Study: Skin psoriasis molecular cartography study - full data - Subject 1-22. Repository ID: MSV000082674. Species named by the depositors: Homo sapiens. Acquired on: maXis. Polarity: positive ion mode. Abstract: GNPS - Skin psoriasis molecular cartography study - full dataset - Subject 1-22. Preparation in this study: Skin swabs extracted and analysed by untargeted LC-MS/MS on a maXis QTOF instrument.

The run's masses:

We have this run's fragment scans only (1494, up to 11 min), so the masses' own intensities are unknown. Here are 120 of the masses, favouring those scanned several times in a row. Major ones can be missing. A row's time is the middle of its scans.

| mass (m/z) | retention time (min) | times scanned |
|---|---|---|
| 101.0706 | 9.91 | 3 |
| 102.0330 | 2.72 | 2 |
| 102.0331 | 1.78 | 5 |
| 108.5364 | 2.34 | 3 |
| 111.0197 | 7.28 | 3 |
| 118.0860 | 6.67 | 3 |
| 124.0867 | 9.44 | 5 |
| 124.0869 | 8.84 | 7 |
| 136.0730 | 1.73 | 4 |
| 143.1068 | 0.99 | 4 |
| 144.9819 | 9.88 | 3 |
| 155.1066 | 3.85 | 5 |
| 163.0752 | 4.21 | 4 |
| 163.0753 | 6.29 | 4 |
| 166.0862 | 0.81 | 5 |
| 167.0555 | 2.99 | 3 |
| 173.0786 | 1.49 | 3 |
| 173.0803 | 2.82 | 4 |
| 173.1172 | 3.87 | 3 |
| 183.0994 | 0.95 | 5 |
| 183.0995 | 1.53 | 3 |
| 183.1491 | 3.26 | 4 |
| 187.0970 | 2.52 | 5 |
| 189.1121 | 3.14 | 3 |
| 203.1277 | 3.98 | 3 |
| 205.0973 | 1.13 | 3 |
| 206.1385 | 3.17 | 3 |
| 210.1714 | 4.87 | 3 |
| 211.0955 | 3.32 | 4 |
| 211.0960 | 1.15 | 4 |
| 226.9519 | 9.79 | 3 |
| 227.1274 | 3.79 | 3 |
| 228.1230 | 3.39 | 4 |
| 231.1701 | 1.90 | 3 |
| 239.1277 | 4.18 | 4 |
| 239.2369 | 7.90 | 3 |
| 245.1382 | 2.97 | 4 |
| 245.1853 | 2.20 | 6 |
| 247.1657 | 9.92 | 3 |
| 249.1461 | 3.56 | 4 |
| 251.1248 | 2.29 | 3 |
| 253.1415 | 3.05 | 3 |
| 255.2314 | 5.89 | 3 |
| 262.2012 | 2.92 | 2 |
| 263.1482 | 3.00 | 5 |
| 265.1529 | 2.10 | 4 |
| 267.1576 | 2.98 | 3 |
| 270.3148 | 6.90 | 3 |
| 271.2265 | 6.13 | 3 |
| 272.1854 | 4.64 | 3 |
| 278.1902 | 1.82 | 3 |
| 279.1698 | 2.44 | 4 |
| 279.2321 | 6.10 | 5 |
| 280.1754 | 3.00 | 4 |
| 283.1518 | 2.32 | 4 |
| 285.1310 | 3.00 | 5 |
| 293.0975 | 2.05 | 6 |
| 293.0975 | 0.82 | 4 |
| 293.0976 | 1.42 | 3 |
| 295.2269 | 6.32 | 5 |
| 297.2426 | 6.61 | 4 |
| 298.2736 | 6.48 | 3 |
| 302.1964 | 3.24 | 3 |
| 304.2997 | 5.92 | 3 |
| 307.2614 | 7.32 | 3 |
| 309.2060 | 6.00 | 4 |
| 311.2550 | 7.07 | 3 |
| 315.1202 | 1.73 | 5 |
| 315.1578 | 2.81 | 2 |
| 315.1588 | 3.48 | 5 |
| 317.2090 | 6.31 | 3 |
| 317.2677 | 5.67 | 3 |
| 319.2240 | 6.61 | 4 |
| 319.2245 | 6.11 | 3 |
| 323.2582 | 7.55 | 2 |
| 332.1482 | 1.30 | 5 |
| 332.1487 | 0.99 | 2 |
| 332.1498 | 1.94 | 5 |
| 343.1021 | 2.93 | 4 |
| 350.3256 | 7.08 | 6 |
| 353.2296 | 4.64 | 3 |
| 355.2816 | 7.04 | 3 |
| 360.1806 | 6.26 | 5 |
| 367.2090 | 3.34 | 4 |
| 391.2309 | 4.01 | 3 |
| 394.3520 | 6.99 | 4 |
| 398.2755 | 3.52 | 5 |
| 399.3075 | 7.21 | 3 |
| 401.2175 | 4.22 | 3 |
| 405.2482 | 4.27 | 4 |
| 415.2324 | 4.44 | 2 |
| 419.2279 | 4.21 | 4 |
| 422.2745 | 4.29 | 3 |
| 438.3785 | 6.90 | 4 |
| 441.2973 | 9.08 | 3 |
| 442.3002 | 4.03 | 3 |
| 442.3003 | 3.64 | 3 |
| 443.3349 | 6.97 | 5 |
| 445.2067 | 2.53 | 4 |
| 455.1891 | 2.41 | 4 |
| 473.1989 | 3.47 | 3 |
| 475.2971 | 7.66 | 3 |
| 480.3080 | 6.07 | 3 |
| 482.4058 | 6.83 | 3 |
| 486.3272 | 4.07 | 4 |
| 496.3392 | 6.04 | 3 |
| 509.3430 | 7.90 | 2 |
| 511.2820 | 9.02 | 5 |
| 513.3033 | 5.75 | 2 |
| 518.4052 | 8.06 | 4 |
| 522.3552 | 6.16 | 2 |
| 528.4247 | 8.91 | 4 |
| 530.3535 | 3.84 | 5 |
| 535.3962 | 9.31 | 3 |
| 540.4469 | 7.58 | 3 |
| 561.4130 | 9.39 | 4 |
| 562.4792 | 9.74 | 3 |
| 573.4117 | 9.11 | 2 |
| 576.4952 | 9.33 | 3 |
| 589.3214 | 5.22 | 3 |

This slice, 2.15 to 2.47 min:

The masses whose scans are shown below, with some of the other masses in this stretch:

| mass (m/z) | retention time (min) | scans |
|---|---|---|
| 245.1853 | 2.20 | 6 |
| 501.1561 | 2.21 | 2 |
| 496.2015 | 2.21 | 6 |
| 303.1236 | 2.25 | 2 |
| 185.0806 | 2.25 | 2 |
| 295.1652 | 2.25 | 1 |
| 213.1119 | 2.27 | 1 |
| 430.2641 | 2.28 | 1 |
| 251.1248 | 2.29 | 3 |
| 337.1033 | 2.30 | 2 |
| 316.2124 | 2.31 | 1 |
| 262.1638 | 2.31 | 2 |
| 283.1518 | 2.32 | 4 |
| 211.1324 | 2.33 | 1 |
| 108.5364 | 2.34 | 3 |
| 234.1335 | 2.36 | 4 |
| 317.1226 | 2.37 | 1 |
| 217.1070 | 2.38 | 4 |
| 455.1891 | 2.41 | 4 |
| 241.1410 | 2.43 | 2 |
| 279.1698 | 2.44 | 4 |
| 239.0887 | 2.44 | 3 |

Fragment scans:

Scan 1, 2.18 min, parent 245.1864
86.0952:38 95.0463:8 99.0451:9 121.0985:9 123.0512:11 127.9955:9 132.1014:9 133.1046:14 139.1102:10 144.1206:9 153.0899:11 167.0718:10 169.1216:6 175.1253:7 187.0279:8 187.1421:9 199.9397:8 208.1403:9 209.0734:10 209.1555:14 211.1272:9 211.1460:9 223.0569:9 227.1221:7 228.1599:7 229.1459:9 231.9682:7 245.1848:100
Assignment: Precursor loses NH3 to 228.1599. Ion formula C12H25N2O3+; adduct and structure open. This scan alone may not settle the call.

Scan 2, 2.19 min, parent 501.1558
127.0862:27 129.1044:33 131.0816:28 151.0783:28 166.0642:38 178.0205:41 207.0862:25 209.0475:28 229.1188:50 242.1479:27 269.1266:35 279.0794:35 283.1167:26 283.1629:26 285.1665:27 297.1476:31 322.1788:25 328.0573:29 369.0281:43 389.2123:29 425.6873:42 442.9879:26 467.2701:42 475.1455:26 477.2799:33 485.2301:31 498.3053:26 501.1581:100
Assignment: Tentative composition C20H30NaO13+. Another ion of the same compound would help confirm this. Much of the strong signal is not assigned to this ion.

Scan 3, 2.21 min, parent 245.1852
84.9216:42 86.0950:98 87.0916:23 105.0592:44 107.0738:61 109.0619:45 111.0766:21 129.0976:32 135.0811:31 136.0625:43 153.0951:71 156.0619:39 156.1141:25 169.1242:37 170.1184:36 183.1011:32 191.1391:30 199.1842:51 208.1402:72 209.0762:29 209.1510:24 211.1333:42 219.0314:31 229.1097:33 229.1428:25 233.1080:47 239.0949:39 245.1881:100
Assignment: Small ions: 170.1184 C9H16NO2+, 87.0916 C4H11N2+.

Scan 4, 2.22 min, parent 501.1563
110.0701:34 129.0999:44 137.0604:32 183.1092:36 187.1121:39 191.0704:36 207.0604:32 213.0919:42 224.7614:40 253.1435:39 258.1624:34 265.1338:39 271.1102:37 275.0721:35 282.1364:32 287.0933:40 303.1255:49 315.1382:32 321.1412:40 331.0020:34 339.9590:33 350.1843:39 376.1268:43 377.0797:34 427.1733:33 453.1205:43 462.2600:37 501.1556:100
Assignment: Ion formula C20H30NaO13+; adduct and structure open. Another ion of the same compound would help confirm this.

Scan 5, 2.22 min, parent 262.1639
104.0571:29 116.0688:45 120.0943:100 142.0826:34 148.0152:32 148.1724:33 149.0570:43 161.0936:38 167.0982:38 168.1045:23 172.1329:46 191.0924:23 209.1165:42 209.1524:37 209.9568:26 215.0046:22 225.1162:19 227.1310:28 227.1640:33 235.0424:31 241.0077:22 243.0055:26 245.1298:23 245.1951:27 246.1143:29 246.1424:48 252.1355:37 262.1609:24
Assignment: Tentative composition C12H24NO5+. This scan alone may not settle the call. Much of the strong signal is not assigned to this ion.

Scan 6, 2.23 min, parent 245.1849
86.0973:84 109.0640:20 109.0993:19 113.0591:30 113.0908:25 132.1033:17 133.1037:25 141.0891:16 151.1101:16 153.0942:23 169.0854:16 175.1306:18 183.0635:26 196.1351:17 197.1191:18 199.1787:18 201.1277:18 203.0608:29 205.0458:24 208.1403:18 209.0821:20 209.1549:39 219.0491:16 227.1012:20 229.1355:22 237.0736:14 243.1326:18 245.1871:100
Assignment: Precursor loses CH2O2 to 199.1787. Tentative composition C12H25N2O3+. This scan alone may not settle the call. Much of the strong signal is not assigned to this ion.

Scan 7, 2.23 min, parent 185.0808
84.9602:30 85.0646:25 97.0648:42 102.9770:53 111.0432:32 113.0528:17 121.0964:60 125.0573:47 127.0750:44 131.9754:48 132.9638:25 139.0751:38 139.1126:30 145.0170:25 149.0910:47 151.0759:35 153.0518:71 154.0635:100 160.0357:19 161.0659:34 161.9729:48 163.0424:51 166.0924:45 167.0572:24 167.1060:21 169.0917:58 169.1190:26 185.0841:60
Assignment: Precursor loses CH2O2 to 139.0751. Small ions: 121.0964 C4H13N2O2+.

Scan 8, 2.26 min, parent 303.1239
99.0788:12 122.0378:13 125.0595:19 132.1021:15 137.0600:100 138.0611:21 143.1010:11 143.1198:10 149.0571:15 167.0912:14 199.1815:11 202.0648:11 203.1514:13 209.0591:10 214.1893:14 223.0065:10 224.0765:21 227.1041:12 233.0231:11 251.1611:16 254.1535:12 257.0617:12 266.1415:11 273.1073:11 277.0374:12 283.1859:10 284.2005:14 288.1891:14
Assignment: Tentative composition C17H19O5+. This scan alone may not settle the call. Much of the strong signal is not assigned to this ion.

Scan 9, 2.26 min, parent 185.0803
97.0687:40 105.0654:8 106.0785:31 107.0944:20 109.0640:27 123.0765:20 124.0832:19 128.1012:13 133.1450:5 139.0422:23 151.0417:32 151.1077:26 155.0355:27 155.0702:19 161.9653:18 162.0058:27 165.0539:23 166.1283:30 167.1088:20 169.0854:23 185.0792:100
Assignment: Precursor loses CH2O to 155.0702. Ion formula C9H13O4+; adduct and structure open. This scan alone may not settle the call. Much of the strong signal is not assigned to this ion.

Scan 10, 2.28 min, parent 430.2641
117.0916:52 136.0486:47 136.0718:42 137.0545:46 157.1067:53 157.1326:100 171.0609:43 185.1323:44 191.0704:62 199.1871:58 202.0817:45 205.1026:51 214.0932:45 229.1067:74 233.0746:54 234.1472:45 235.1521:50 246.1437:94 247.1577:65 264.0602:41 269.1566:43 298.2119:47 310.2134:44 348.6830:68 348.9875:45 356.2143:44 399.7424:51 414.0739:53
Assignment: Small ions: 117.0916 C6H13O2+.

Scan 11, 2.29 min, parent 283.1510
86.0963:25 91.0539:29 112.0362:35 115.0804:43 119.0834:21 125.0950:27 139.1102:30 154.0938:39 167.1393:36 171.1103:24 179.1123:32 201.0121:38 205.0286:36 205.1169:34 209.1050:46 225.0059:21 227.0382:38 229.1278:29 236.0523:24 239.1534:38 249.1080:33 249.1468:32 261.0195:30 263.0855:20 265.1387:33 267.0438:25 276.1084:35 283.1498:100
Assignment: Small ions: 91.0539 C7H7+, 86.0963 C5H12N+. Often a marker: 91.0539 (benzyl or tropylium), 86.0963 (leucine or isoleucine immonium); isomers are possible.

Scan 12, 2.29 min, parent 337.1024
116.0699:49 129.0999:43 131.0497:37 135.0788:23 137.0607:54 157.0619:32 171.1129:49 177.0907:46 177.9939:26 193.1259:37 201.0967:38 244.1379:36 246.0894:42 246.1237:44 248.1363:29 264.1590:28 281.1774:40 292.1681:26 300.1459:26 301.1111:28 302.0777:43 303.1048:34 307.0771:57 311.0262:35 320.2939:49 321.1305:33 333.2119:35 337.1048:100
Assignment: Small ions: 137.0607 C8H9O2+, 116.0699 C5H10NO2+.

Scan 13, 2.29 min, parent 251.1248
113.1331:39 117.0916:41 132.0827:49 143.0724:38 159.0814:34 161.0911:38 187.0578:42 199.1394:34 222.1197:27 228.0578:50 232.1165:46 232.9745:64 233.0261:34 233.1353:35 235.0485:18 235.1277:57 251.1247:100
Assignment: Tentative composition C12H20NaO4+. This scan alone may not settle the call. Much of the strong signal is not assigned to this ion.

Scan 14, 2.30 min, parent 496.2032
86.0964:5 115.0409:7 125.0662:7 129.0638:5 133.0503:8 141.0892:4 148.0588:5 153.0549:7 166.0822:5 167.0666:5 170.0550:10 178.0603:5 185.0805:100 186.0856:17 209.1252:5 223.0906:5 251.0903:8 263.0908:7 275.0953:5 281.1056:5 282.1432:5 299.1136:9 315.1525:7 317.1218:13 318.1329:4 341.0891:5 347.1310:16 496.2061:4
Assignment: Fragments: 347.1310 C15H23O9+, 317.1218 C14H21O8+, 185.0805 C9H13O4+. Likely Kelampayoside A, COc1cc(OC2OC(COC3OCC(O)(CO)C3O)C(O)C(O)C2O)cc(OC)c1OC or a close isomer (C20H30O13, [M+NH4]+). Confidence 0.80.
Possible structures for C20H30O13 [M+NH4]+ (probability):
- Kelampayoside A, COc1cc(OC2OC(COC3OCC(O)(CO)C3O)C(O)C(O)C2O)cc(OC)c1OC (11%)
- not listed (89%)

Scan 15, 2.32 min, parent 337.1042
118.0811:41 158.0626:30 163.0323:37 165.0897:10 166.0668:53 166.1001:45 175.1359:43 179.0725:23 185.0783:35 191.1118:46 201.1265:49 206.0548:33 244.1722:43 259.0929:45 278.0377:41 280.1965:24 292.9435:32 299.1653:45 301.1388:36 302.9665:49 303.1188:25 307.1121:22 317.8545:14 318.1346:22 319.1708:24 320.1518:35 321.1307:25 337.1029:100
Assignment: Ion formula C18H18NaO5+; adduct and structure open. Another ion of the same compound would help confirm this. Much of the strong signal is not assigned to this ion.

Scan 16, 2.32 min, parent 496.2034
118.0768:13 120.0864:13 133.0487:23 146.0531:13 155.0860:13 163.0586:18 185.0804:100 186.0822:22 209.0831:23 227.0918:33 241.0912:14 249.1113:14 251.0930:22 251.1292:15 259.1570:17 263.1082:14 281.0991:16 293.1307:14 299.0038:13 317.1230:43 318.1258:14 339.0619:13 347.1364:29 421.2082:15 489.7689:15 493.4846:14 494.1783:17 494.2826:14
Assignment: Assigned product ions: 317.1230 C14H21O8+, 185.0804 C9H13O4+. Tentative composition C20H34NO13+. Confidence 0.81.

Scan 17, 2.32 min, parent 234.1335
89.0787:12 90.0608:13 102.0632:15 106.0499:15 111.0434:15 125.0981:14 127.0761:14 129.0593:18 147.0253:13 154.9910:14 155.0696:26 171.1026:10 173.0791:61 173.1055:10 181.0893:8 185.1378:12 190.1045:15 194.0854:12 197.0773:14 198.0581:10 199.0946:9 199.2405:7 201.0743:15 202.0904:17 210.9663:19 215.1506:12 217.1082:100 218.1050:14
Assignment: Precursor loses NH3 to 217.1082. Assigned ions: 217.1082 C10H17O5+, 155.0696 C8H11O3+. Ion formula C10H20NO5+; adduct and structure open. Much of the strong signal is not assigned to this ion.

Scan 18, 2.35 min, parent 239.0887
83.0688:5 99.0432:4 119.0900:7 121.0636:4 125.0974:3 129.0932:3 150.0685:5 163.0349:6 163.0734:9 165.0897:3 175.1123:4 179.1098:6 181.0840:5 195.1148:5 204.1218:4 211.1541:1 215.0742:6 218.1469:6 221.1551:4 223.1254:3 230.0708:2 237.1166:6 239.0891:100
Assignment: Tentative composition C10H16NaO5+. Another ion of the same compound would help confirm this.

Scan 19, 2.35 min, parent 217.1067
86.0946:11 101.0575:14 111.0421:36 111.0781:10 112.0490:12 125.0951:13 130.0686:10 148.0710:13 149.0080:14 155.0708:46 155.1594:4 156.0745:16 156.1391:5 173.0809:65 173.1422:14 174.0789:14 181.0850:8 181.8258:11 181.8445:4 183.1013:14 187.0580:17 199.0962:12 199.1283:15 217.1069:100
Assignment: Precursor loses H2O to 199.0962, 2 H2O to 181.0850. Small ions: 155.0708 C8H11O3+. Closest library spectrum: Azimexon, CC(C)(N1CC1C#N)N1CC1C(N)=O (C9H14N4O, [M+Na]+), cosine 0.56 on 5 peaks; too weak to name it.

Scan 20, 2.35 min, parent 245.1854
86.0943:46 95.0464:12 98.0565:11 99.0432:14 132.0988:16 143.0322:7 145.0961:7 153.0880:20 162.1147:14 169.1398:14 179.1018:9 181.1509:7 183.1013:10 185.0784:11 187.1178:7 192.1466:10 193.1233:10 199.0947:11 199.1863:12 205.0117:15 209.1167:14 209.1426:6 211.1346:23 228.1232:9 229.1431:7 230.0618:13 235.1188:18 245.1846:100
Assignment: Ion formula C12H25N2O3+; adduct and structure open. This scan alone may not settle the call. Much of the strong signal is not assigned to this ion.

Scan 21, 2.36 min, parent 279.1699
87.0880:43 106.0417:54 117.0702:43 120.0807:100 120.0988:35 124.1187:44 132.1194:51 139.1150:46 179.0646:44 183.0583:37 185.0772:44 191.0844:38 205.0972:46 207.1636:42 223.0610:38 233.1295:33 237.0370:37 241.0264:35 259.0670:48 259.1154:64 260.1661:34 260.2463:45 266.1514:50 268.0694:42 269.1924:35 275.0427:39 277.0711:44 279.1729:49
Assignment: Precursor loses C2H6O to 233.1295. C15H23N2O3+; most likely C15H22N2O3 as [M+H]+. No structure assigned. Much of the strong signal is not assigned to this ion.

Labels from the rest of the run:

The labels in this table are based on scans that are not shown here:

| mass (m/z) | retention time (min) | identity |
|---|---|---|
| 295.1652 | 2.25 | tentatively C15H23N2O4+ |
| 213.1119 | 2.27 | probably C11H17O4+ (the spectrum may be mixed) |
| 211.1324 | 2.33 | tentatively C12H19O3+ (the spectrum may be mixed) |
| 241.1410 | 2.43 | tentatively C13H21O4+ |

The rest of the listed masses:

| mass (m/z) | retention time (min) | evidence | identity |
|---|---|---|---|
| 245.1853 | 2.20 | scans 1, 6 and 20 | probably C12H25N2O3+ |
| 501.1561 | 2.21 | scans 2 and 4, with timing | probably [M+Na]+ of the molecule that gives 496.2015 (likely Kelampayoside A or an isomer) |
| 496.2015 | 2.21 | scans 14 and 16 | likely Kelampayoside A or an isomer, C20H30O13 [M+NH4]+ |
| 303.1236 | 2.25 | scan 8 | tentatively C17H19O5+ (the spectrum may be mixed) |
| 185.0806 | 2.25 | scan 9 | probably C9H13O4+ (the spectrum may be mixed) |
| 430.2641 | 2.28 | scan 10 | unassigned |
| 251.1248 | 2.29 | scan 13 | tentatively C12H20NaO4+ (the spectrum may be mixed) |
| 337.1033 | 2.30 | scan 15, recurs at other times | probably C18H18NaO5+ (the spectrum may be mixed) (perhaps background, or a peak's tail) |
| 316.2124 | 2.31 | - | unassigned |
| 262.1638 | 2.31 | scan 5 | tentatively C12H24NO5+ (the spectrum may be mixed) |
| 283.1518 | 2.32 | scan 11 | unassigned |
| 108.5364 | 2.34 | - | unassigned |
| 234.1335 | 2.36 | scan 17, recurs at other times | probably C10H20NO5+ (the spectrum may be mixed) (perhaps background, or a peak's tail) |
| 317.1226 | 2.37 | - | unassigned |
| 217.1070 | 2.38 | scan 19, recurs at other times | unassigned (perhaps background, or a peak's tail) |
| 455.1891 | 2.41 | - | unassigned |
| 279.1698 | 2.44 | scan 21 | probably C15H22N2O3 [M+H]+ (the spectrum may be mixed) |
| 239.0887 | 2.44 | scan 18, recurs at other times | tentatively C10H16NaO5+ (perhaps background, or a peak's tail) |

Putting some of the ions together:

- At 2.21 min, 2 masses probably come from one molecule, likely Kelampayoside A or an isomer (C20H30O13): 496.2015 [M+NH4]+ and 501.1561 [M+Na]+.